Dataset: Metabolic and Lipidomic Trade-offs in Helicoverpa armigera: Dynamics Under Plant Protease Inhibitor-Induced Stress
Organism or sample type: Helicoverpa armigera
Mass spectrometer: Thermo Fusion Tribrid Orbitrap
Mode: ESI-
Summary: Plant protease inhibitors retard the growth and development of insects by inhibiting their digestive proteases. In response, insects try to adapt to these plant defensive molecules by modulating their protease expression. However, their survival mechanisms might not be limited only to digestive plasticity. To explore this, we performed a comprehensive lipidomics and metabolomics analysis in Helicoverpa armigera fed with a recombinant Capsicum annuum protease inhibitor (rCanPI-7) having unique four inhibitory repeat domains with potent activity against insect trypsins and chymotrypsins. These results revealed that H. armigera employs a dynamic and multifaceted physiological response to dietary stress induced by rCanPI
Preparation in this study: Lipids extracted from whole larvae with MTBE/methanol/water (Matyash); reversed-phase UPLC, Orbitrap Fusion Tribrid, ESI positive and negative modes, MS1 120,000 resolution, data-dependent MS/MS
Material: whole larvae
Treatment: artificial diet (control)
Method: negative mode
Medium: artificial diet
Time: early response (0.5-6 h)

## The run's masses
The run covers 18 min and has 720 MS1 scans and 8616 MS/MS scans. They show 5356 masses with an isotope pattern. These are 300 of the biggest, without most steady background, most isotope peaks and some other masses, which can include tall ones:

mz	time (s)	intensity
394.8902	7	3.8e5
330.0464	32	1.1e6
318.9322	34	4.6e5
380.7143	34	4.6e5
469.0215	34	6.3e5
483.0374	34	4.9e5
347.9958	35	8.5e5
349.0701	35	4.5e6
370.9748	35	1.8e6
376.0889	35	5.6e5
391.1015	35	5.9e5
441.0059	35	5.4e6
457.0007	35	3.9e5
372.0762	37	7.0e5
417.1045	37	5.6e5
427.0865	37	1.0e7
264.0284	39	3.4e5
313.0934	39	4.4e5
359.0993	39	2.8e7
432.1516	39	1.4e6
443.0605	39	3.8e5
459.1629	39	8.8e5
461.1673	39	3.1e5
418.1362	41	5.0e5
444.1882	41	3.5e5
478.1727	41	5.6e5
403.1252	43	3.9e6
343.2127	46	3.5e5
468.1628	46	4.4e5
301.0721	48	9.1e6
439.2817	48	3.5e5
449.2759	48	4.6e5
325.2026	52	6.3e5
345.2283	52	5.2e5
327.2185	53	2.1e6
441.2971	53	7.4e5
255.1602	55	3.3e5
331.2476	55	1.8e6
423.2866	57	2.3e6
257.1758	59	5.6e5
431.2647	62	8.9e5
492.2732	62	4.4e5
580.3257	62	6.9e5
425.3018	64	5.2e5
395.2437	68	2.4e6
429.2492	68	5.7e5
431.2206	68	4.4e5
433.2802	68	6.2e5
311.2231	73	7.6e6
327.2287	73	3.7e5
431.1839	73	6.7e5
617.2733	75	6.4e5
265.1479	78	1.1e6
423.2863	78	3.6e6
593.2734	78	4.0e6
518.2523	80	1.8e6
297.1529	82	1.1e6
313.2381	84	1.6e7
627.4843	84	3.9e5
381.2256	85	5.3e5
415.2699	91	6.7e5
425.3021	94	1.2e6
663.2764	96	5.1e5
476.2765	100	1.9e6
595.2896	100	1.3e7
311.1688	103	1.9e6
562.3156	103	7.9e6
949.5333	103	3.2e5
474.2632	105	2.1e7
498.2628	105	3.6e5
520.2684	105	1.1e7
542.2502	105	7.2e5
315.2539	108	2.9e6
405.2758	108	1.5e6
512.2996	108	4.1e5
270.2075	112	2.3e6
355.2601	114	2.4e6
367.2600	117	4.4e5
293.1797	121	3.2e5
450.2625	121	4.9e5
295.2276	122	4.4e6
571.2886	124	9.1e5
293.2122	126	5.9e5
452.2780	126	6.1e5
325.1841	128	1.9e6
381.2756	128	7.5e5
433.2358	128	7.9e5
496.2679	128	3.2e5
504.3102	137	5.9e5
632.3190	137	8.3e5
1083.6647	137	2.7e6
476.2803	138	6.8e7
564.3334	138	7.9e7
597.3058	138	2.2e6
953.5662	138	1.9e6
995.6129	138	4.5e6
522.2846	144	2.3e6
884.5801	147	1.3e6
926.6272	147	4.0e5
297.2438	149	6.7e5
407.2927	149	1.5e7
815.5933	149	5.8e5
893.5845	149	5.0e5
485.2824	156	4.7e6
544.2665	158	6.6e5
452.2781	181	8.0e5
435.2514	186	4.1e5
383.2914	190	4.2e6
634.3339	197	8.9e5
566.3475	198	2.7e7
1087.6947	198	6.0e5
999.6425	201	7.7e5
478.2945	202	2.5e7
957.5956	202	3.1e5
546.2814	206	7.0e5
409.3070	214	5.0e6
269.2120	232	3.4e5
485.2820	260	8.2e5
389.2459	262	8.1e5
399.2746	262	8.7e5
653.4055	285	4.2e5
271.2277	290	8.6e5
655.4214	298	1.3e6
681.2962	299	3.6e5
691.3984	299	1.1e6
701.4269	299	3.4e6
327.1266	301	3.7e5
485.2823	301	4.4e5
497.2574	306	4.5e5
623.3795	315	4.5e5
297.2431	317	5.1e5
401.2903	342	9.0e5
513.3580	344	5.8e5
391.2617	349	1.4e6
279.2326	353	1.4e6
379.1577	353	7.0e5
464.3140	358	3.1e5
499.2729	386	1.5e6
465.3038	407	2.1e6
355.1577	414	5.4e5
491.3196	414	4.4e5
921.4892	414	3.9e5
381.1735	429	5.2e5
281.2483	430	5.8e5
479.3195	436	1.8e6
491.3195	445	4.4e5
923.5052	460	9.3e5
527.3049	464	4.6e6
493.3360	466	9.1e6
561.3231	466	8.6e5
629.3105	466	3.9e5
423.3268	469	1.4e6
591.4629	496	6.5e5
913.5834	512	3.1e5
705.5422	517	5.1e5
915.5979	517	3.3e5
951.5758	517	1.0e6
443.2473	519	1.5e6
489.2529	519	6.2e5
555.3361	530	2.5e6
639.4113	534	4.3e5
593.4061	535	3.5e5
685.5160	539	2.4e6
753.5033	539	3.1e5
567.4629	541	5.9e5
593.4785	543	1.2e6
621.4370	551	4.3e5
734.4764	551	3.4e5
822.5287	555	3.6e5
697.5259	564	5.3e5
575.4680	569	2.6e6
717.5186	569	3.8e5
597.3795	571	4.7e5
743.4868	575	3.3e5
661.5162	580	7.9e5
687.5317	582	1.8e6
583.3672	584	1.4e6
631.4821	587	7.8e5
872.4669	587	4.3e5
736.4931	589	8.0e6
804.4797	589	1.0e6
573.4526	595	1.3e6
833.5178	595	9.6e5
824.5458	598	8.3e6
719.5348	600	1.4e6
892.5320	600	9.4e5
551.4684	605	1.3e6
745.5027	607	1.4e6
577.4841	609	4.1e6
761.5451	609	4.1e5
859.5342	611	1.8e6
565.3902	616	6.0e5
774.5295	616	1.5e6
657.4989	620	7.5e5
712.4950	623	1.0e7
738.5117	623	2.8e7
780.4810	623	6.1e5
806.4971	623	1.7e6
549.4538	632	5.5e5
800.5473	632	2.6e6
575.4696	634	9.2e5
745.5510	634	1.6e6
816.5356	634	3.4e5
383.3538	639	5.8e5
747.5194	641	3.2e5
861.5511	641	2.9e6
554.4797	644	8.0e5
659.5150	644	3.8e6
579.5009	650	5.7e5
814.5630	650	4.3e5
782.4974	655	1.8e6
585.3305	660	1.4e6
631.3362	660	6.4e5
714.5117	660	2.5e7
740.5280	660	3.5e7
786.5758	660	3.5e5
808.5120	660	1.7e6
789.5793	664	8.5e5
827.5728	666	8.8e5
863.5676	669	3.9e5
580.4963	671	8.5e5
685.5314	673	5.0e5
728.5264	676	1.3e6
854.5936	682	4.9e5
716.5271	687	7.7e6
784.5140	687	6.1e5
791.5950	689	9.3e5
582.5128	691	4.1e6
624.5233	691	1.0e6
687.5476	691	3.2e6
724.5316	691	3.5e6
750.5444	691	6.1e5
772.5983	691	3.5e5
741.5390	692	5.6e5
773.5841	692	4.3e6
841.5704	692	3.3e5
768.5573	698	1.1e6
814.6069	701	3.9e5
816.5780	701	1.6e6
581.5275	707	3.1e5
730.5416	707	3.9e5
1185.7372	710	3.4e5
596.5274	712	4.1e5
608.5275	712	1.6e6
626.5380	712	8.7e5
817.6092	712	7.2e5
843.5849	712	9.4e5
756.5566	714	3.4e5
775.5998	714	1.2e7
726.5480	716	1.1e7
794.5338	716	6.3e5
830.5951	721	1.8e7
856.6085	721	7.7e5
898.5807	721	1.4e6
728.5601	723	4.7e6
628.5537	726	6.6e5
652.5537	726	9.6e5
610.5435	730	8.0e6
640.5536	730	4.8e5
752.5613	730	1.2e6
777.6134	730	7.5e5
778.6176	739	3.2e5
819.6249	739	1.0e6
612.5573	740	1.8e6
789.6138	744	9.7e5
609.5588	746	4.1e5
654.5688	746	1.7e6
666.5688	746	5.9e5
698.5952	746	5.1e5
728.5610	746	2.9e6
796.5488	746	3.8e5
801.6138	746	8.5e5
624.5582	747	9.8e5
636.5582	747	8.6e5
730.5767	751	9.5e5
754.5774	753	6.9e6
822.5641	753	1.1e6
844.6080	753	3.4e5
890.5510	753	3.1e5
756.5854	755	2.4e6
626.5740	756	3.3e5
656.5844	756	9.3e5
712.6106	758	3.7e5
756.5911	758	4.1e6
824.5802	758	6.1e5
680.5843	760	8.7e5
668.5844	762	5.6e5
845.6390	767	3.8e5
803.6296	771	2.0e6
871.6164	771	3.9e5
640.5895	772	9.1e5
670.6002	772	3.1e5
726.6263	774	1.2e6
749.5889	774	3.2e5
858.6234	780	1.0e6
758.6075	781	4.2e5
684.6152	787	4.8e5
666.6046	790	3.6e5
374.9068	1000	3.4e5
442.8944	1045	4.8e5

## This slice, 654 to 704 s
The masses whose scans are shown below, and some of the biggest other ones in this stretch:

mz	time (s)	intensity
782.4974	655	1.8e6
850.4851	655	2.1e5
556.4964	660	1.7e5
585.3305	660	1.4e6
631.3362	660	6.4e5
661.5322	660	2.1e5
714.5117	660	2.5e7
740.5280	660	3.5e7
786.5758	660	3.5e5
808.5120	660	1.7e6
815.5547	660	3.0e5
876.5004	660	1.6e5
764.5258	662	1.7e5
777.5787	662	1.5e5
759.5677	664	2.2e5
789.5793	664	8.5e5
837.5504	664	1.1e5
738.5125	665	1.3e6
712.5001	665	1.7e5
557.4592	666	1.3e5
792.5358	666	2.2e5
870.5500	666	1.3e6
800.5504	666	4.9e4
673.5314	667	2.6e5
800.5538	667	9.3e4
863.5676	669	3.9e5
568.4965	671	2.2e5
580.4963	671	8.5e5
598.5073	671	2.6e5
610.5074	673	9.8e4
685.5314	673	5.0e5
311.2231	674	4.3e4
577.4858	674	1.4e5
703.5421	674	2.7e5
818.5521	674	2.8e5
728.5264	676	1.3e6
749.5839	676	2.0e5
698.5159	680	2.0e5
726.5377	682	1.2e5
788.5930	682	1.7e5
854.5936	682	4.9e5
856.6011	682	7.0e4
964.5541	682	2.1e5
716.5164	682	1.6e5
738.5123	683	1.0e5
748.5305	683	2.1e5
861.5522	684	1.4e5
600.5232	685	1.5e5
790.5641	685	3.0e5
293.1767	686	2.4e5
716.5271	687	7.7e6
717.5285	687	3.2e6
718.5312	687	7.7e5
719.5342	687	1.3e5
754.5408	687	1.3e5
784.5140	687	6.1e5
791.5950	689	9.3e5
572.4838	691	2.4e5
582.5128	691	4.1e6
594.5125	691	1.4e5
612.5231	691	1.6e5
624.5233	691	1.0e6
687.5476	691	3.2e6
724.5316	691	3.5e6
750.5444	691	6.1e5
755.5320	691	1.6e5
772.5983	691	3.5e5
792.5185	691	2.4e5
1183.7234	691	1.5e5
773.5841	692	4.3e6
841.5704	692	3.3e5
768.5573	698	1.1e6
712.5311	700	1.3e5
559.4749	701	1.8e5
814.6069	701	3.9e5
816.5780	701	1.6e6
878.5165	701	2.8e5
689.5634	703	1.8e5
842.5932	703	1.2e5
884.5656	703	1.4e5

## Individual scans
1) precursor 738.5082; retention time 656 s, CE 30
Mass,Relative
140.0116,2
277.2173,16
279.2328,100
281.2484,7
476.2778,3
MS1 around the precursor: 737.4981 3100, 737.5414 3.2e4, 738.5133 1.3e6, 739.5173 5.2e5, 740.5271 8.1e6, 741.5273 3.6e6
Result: Lipid: PE 18:2_18:2 (C41H74NO8P, [M-H]-). Double-bond positions are not determined.
Fragment ions: 277.2173 C18H29O2-; 279.2328 C18H31O2-; 281.2484 C18H33O2-

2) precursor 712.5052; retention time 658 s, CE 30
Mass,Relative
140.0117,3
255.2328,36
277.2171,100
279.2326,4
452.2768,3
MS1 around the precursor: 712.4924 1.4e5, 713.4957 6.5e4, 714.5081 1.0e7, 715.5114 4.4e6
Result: Candidate ion formulas, none certain: C39H70NO10-, score 0.20. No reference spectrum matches.

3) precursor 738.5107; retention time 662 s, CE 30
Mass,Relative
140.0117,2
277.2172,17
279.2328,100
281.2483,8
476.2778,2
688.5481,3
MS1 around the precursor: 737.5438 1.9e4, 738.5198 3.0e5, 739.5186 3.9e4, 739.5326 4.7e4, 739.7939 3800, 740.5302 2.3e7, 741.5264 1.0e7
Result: [M-H]- of PE 18:2_18:2, C41H74NO8P (rule-based lipid annotation).
Fragment ions: 277.2172 C18H29O2-; 279.2328 C18H31O2-; 281.2483 C18H33O2-

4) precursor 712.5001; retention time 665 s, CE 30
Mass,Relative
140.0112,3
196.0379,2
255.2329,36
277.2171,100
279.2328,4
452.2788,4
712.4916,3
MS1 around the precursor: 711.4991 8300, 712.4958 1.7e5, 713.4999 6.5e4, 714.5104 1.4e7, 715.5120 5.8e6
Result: Composition C37H69F3NO8-; not identified further. Another ion of the same compound would help confirm this. Confidence 0.96.
Fragment ions: 255.2329 C16H31O2-; 712.4916 precursor

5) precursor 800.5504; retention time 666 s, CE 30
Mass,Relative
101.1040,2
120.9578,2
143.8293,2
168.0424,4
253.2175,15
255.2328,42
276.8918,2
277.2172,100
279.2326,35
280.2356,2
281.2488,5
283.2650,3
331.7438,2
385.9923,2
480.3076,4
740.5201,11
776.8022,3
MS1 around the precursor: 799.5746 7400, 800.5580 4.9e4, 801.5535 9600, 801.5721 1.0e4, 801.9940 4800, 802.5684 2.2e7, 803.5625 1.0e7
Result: Likely formula C42H78NO8P ([M+HCOO]-, ion C43H79NO10P-). Confidence 0.99. Class: Glycerophospholipids.
Fragment ions: 168.0424 C4H11NO4P-; 253.2175 C16H29O2-; 255.2328 C16H31O2-; 277.2172 C18H29O2-; 279.2326 C18H31O2-; 281.2488 C18H33O2-; 480.3076 C23H47NO7P-; 740.5201 C41H75NO8P- (C2H4O2 lost)

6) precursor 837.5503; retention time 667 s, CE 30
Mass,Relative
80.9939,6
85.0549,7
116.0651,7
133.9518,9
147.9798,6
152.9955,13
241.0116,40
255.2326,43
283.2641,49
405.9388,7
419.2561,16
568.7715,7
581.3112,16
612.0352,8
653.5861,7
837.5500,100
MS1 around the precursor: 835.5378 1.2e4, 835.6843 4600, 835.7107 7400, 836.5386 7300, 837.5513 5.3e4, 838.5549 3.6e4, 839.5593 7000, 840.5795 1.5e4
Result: The fragments point to phosphatidylinositol: PI 16:0_18:0, C43H83O13P, [M-H]-.
Fragment ions: 152.9955 C3H6O5P-; 241.0116 C6H10O8P-; 255.2326 C16H31O2-; 283.2641 C18H35O2-; 419.2561 C21H40O6P-; 581.3112 C27H50O11P-; 837.5500 precursor

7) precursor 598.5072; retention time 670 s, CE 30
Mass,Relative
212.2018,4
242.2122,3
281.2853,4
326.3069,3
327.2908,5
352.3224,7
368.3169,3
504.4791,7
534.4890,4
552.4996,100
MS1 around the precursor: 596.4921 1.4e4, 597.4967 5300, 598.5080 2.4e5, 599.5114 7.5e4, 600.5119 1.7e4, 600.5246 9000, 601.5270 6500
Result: Composition C35H68NO6-; not identified further. Confidence 0.98.
Fragment ions: 327.2908 C20H39O3-; 352.3224 C22H42NO2-; 504.4791 C33H62NO2- (C2H6O4 lost); 552.4996 C34H66NO4- (CH2O2 lost)

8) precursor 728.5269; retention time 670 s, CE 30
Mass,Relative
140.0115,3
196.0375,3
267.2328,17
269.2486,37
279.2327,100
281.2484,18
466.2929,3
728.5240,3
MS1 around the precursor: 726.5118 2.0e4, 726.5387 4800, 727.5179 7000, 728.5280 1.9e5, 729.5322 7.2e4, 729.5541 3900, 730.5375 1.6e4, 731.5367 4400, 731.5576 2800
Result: Level 3: PE 35:2 | C40H76NO8P | [M-H]-. Sum composition; the individual chains are not resolved.
Fragment ions: 267.2328 C17H31O2-; 269.2486 C17H33O2-; 279.2327 C18H31O2-; 281.2484 C18H33O2-; 728.5240 precursor

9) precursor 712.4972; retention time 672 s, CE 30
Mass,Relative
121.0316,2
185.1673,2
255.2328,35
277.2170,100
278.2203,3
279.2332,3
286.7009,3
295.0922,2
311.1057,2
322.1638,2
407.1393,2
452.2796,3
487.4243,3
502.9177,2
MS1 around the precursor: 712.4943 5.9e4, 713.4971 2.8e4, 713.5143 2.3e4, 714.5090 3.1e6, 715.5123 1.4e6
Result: Likely formula C39H72NO8P ([M-H]-, ion C39H71NO8P-). Confidence 0.98. Class: Glycerophospholipids.
Fragment ions: 255.2328 C16H31O2-; 277.2170 C18H29O2-

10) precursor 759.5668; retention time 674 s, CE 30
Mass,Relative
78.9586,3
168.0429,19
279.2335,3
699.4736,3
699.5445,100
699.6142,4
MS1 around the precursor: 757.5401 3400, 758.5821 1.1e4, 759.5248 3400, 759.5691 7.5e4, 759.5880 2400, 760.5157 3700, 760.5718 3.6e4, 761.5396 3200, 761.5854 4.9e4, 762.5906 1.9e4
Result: [M+HCOO]- of SM 35:2;O2, C40H79N2O6P (rule-based lipid annotation).
Fragment ions: 168.0429 C4H11NO4P-; 699.5445 C39H76N2O6P- (C2H4O2 lost)

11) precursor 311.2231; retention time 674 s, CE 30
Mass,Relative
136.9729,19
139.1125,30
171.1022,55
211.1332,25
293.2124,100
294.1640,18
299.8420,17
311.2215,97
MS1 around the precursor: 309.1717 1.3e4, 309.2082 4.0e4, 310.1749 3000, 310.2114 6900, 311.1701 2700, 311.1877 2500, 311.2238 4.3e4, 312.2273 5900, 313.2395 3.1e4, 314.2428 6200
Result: Composition C18H31O4-; not identified further. Confidence 1.00. Class: Fatty Acyls. Possibly formed in the source.
Fragment ions: 139.1125 C9H15O-; 171.1022 C9H15O3-; 211.1332 C12H19O3-; 293.2124 C18H29O3- (H2O lost); 311.2215 precursor

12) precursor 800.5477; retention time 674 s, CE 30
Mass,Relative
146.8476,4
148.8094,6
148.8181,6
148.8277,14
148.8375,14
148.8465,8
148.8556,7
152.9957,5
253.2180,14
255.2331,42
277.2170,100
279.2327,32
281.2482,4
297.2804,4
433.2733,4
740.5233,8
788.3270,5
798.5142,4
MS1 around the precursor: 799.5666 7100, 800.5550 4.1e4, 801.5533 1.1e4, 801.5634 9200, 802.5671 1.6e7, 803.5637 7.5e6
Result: [M+HCOO]- of PC 34:3, C42H78NO8P (rule-based lipid annotation). Only the total of carbons and double bonds is known.
Fragment ions: 152.9957 C3H6O5P-; 253.2180 C16H29O2-; 255.2331 C16H31O2-; 277.2170 C18H29O2-; 279.2327 C18H31O2-; 281.2482 C18H33O2-; 297.2804 C19H37O2-; 740.5233 C41H75NO8P- (C2H4O2 lost)

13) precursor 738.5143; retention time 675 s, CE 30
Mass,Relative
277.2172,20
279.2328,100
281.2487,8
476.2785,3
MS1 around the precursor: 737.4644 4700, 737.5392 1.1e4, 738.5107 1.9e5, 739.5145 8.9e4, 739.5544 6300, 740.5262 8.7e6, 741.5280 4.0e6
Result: Likely formula C41H74NO8P ([M-H]-, ion C41H73NO8P-). Confidence 1.00. Class: Glycerophospholipids.
Fragment ions: 277.2172 C18H29O2-; 279.2328 C18H31O2-; 281.2487 C18H33O2-

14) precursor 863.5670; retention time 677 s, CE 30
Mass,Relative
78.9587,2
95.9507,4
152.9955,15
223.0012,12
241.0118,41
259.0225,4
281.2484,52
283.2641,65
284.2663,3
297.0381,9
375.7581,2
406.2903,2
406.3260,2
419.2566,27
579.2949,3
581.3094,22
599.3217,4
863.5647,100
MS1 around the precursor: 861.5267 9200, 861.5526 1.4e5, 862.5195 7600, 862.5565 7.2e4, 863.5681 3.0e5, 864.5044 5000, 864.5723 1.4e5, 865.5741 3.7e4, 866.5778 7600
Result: phosphatidylinositol; PI 18:0_18:1; C45H85O13P; [M-H]-. Double-bond positions are not determined.
Fragment ions: 152.9955 C3H6O5P-; 223.0012 C6H8O7P-; 241.0118 C6H10O8P-; 259.0225 C6H12O9P-; 281.2484 C18H33O2-; 283.2641 C18H35O2-; 297.0381 C9H14O9P-; 579.2949 C27H48O11P-; 581.3094 C27H50O11P-; 599.3217 C27H52O12P-; 863.5647 precursor

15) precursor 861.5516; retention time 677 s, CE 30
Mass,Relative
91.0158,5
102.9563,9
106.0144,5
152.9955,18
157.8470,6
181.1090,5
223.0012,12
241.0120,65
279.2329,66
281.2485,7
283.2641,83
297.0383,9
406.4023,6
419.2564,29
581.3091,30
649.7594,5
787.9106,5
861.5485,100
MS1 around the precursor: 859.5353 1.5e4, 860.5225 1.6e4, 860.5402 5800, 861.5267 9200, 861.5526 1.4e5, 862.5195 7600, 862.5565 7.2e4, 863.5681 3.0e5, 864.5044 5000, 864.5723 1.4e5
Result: The fragments point to phosphatidylinositol: PI 18:0_18:2, C45H83O13P, [M-H]-. Double-bond positions are not determined.
Fragment ions: 152.9955 C3H6O5P-; 181.1090 C7H17O5-; 223.0012 C6H8O7P-; 241.0120 C6H10O8P-; 279.2329 C18H31O2-; 281.2485 C18H33O2-; 283.2641 C18H35O2-; 297.0383 C9H14O9P-; 581.3091 C27H50O11P-; 861.5485 precursor

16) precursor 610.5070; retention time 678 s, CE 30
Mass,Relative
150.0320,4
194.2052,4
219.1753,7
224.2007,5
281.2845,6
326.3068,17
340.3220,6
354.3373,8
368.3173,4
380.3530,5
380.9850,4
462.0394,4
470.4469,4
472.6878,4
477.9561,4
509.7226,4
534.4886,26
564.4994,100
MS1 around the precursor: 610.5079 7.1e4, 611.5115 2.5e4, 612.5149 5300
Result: Composition C36H68NO6-; not identified further. Confidence 0.91.
Fragment ions: 219.1753 C15H23O-; 224.2007 C14H26NO-; 281.2845 C19H37O-; 326.3068 C20H40NO2-; 340.3220 C21H42NO2-; 354.3373 C22H44NO2-; 380.3530 C24H46NO2-; 534.4886 C34H64NO3- (C2H4O3 lost); 564.4994 C35H66NO4- (CH2O2 lost)

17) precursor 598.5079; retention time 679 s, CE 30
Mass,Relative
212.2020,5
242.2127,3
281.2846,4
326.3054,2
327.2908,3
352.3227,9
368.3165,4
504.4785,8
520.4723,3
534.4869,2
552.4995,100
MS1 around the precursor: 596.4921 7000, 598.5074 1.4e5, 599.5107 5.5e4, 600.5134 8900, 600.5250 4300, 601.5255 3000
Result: Composition C35H68NO6-; not identified further. Confidence 0.98.
Fragment ions: 212.2020 C13H26NO-; 281.2846 C19H37O-; 352.3227 C22H42NO2-; 368.3165 C22H42NO3-; 504.4785 C33H62NO2- (C2H6O4 lost); 552.4995 C34H66NO4- (CH2O2 lost)

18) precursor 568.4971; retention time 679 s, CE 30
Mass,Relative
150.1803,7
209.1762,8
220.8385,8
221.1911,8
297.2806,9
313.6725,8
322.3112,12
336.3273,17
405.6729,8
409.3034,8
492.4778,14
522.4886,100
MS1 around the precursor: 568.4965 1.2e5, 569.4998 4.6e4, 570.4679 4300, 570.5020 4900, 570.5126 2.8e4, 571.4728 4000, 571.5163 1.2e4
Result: Composition C34H66NO5-; not identified further. Confidence 1.00. Class: Sphingolipids.
Fragment ions: 221.1911 C15H25O-; 297.2806 C19H37O2-; 322.3112 C21H40NO-; 336.3273 C22H42NO-; 492.4778 C32H62NO2- (C2H4O3 lost); 522.4886 C33H64NO3- (CH2O2 lost)

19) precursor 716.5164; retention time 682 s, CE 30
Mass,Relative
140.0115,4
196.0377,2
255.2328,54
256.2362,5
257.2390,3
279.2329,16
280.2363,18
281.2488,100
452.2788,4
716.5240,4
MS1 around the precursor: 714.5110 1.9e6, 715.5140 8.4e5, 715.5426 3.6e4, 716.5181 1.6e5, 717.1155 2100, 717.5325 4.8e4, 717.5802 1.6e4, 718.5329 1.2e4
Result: Probably PE 34:2, C39H74NO8P, as [M-H]-. The selected precursor is its M+2 isotope peak. Confidence 0.75.

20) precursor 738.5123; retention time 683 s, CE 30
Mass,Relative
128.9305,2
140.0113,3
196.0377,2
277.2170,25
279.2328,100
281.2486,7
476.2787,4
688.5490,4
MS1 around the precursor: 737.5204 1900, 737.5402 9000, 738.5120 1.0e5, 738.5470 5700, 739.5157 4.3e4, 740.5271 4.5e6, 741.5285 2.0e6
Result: PE 18:2_18:2, C41H74NO8P, [M-H]-; phosphatidylethanolamine by its class-specific fragments. Chain lengths come from the fragments; sn-positions and double-bond positions are open.
Fragment ions: 277.2170 C18H29O2-; 279.2328 C18H31O2-; 281.2486 C18H33O2-

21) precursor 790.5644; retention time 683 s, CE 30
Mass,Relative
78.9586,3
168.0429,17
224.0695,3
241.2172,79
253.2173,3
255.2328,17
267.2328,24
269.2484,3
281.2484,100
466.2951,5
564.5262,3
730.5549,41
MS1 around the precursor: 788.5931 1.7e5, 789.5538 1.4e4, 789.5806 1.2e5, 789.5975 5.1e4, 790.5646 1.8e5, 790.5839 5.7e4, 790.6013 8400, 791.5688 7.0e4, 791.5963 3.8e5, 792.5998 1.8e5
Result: Probably PC 33:1, C41H80NO8P, as [M+HCOO]-. Confidence 0.89.
Fragment ions: 168.0429 C4H11NO4P-; 241.2172 C15H29O2-; 255.2328 C16H31O2-; 267.2328 C17H31O2-; 281.2484 C18H33O2-; 466.2951 C22H45NO7P-

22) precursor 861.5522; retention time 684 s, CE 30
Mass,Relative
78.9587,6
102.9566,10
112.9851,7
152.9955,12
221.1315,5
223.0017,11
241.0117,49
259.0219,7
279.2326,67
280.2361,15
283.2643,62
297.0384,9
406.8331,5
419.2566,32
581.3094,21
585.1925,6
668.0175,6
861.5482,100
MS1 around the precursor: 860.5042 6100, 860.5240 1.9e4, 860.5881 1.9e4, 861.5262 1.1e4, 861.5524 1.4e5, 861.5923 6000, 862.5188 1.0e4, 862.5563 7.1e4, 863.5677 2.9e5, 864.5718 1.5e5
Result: phosphatidylinositol; PI 18:0_18:2; C45H83O13P; [M-H]-. Double-bond positions are not determined.
Fragment ions: 78.9587 O3P-; 152.9955 C3H6O5P-; 221.1315 C10H22O3P-; 223.0017 C6H8O7P-; 241.0117 C6H10O8P-; 259.0219 C6H12O9P-; 279.2326 C18H31O2-; 283.2643 C18H35O2-; 581.3094 C27H50O11P-; 861.5482 precursor

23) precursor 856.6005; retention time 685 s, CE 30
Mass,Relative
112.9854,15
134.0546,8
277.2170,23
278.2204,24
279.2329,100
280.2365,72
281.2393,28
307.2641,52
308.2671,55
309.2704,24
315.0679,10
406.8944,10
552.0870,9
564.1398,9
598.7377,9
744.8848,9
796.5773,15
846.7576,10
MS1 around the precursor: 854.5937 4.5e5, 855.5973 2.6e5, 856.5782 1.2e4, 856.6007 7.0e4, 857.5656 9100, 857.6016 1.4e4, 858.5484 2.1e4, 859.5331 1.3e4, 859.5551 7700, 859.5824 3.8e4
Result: Best ion formula, uncertain: C47H85NO10P-. The selected precursor is its M+2 isotope peak.

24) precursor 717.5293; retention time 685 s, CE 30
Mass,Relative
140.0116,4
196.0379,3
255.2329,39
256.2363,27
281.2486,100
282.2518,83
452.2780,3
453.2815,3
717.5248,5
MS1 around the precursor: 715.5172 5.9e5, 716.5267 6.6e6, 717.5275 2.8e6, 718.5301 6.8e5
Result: Probably PE 34:1, C39H76NO8P, as [M-H]-. The selected precursor is its M+1 isotope peak. Confidence 0.78.

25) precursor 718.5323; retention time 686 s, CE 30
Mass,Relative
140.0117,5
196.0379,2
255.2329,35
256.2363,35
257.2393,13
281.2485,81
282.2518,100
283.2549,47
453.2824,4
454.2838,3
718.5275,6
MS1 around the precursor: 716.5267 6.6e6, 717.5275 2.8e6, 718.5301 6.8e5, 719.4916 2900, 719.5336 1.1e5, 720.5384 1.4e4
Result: Best ion formula, uncertain: C39H75NO8P-. The selected precursor is its M+2 isotope peak. Confidence 0.83.

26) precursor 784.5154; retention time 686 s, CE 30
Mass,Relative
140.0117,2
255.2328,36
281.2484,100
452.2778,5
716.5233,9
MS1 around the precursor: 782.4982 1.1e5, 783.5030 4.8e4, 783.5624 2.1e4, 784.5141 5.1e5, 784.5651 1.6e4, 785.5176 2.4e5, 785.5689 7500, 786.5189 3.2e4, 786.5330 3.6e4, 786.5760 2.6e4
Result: Best ion formula, uncertain: C40H76NNaO10P-. Confidence 0.85. Class: Glycerophospholipids. Another ion of the same compound would help confirm this.
Fragment ions: 255.2328 C16H31O2-; 281.2484 C18H33O2-

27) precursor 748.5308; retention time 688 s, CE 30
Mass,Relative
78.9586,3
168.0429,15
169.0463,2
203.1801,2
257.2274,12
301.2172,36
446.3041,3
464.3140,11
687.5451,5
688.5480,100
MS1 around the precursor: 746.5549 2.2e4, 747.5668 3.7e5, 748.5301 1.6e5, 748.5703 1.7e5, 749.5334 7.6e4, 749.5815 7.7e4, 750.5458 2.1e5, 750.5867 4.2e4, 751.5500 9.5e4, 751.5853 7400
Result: Best ion formula, uncertain: C43H75NO7P-. The spectrum may be mixed.

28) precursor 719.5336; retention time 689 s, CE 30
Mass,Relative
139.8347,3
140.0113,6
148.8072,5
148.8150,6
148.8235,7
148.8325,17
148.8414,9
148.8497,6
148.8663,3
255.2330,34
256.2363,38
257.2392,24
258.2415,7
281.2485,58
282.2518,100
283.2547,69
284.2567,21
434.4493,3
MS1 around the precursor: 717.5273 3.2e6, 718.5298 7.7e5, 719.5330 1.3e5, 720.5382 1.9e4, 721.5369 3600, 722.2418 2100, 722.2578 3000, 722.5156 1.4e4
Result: Best ion formula, uncertain: C38H76N2O8P-. Another ion of the same compound would help confirm this. Confidence 0.52.
Fragment ions: 140.0113 C2H7NO4P-; 255.2330 C16H31O2-; 281.2485 C18H33O2-

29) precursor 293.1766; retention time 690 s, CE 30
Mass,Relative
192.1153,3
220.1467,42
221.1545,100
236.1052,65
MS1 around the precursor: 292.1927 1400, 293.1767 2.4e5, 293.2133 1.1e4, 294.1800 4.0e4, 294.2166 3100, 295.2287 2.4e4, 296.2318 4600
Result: Candidate ion formulas, none certain: C17H25O4-, score 0.87. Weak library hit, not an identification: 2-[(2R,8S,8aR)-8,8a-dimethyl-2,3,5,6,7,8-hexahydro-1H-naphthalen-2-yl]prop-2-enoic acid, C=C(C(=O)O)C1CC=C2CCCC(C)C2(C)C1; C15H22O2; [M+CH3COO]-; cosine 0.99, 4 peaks.

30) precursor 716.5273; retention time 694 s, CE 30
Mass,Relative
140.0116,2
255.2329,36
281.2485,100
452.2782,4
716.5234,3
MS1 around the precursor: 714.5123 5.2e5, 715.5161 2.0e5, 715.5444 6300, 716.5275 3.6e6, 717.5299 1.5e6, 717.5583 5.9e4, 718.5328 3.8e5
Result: Level 3: PE 16:0_18:1 | C39H76NO8P | [M-H]-.
Fragment ions: 255.2329 C16H31O2-; 281.2485 C18H33O2-; 716.5234 precursor

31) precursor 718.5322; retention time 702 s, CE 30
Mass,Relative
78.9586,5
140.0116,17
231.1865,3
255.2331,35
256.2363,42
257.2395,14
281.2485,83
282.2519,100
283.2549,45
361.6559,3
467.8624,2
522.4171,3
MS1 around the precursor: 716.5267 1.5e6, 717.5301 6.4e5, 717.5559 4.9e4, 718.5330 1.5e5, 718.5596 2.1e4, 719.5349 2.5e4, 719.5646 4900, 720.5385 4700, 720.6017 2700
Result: Best ion formula, uncertain: C39H75NO8P-. The selected precursor is its M+2 isotope peak. Confidence 0.82.

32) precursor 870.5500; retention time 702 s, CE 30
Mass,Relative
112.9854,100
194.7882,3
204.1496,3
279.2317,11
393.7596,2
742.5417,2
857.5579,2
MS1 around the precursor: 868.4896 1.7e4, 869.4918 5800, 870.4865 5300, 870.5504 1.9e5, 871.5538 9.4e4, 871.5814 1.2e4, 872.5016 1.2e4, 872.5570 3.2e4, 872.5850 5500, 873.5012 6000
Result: Best ion formula, uncertain: C46H81NO12P-. This scan alone may not settle the call. Some main peaks are unassigned, so the spectrum may be mixed.

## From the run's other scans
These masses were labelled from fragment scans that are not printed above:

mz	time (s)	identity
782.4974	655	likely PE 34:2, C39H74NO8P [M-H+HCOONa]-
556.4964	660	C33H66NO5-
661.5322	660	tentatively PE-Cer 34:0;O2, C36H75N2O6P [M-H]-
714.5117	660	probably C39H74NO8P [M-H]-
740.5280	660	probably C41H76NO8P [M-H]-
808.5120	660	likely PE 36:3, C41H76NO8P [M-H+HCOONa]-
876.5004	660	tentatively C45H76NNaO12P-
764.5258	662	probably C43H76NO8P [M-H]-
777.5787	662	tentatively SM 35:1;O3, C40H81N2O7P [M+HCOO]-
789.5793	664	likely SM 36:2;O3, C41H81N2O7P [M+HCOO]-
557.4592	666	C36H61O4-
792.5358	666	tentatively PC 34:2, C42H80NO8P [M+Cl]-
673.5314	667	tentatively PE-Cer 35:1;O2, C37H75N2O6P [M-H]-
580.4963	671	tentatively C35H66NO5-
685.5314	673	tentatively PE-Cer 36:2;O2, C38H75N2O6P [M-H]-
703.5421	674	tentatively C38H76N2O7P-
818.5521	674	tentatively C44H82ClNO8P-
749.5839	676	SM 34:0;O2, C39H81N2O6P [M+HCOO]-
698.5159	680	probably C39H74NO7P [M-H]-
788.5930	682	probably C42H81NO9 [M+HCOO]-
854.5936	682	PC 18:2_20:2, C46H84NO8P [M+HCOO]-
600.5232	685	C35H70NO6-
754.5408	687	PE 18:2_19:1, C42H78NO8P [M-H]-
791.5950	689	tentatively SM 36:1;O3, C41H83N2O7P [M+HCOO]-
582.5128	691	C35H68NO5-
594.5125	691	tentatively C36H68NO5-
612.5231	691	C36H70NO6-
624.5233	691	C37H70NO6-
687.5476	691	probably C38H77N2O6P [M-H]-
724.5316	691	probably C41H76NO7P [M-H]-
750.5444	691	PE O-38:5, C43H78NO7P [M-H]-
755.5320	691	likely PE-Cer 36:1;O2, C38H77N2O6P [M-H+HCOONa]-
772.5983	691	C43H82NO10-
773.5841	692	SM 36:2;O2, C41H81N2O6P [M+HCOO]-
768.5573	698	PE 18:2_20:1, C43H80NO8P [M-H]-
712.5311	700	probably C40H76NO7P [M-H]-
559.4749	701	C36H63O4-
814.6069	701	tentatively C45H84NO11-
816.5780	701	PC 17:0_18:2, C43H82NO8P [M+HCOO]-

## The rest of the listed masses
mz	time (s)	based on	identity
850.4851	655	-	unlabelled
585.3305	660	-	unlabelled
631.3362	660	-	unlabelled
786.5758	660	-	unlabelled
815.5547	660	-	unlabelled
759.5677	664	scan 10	SM 35:2;O2, C40H79N2O6P [M+HCOO]-
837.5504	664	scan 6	PI 16:0_18:0, C43H83O13P [M-H]-
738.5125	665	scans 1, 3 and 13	PE 18:2_18:2, C41H74NO8P [M-H]-
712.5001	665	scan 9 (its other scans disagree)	probably C39H72NO8P [M-H]-
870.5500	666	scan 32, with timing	tentatively C46H81NO12P- (the spectrum may be mixed), though it may just be [M+CF3COO]- of the molecule that gives 792.5358 (tentatively PC 34:2)
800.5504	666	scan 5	probably C42H78NO8P [M+HCOO]-
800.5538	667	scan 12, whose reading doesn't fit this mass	unlabelled
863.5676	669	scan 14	PI 18:0_18:1, C45H85O13P [M-H]-
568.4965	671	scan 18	C34H66NO5-
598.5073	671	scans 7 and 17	C35H68NO6-
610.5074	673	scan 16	C36H68NO6-
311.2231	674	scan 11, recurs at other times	C18H31O4- (perhaps background, or a peak's tail)
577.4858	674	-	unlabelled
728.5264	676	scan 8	PE 35:2, C40H76NO8P [M-H]-
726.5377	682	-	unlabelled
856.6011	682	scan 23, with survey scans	probably an isotope peak of 854.5936
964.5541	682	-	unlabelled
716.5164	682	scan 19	perhaps an isotope peak of C39H73NO8P-
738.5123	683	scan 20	PE 18:2_18:2, C41H74NO8P [M-H]-
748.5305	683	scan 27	tentatively C43H75NO7P- (the spectrum may be mixed)
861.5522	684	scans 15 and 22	PI 18:0_18:2, C45H83O13P [M-H]-
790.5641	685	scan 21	likely PC 33:1, C41H80NO8P [M+HCOO]-
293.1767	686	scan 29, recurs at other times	unlabelled (perhaps background, or a peak's tail)
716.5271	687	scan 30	PE 16:0_18:1, C39H76NO8P [M-H]-
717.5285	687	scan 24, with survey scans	probably an isotope peak of 716.5271
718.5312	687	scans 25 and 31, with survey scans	probably an isotope peak of 716.5271
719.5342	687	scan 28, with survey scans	probably an isotope peak of 716.5271, and not the ion that its scan alone suggests
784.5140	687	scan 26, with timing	probably [M-H+HCOONa]- of the molecule that gives 716.5271 (PE 16:0_18:1)
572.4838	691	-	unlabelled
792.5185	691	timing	probably [M-H+HCOONa]- of the molecule that gives 724.5316 (C41H76NO7P)
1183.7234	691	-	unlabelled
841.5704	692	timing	probably [M+HCOO+HCOONa]- of the molecule that gives 773.5841 (SM 36:2;O2)
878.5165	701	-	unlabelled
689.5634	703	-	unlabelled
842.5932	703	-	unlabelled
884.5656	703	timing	probably [M+HCOO+HCOONa]- of the molecule that gives 816.5780 (PC 17:0_18:2)

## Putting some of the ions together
- At 687 s, 2 masses probably come from one molecule, PE 16:0_18:1 (C39H76NO8P): 716.5271 [M-H]- and 784.5140 [M-H+HCOONa]-.
- At 691 s, 2 masses probably come from one molecule, C41H76NO7P: 724.5316 [M-H]- and 792.5185 [M-H+HCOONa]-.
- At 692 s, 2 masses probably come from one molecule, SM 36:2;O2 (C41H81N2O6P): 773.5841 [M+HCOO]- and 841.5704 [M+HCOO+HCOONa]-.
- At 701 s, 2 masses probably come from one molecule, PC 17:0_18:2 (C43H82NO8P): 816.5780 [M+HCOO]- and 884.5656 [M+HCOO+HCOONa]-.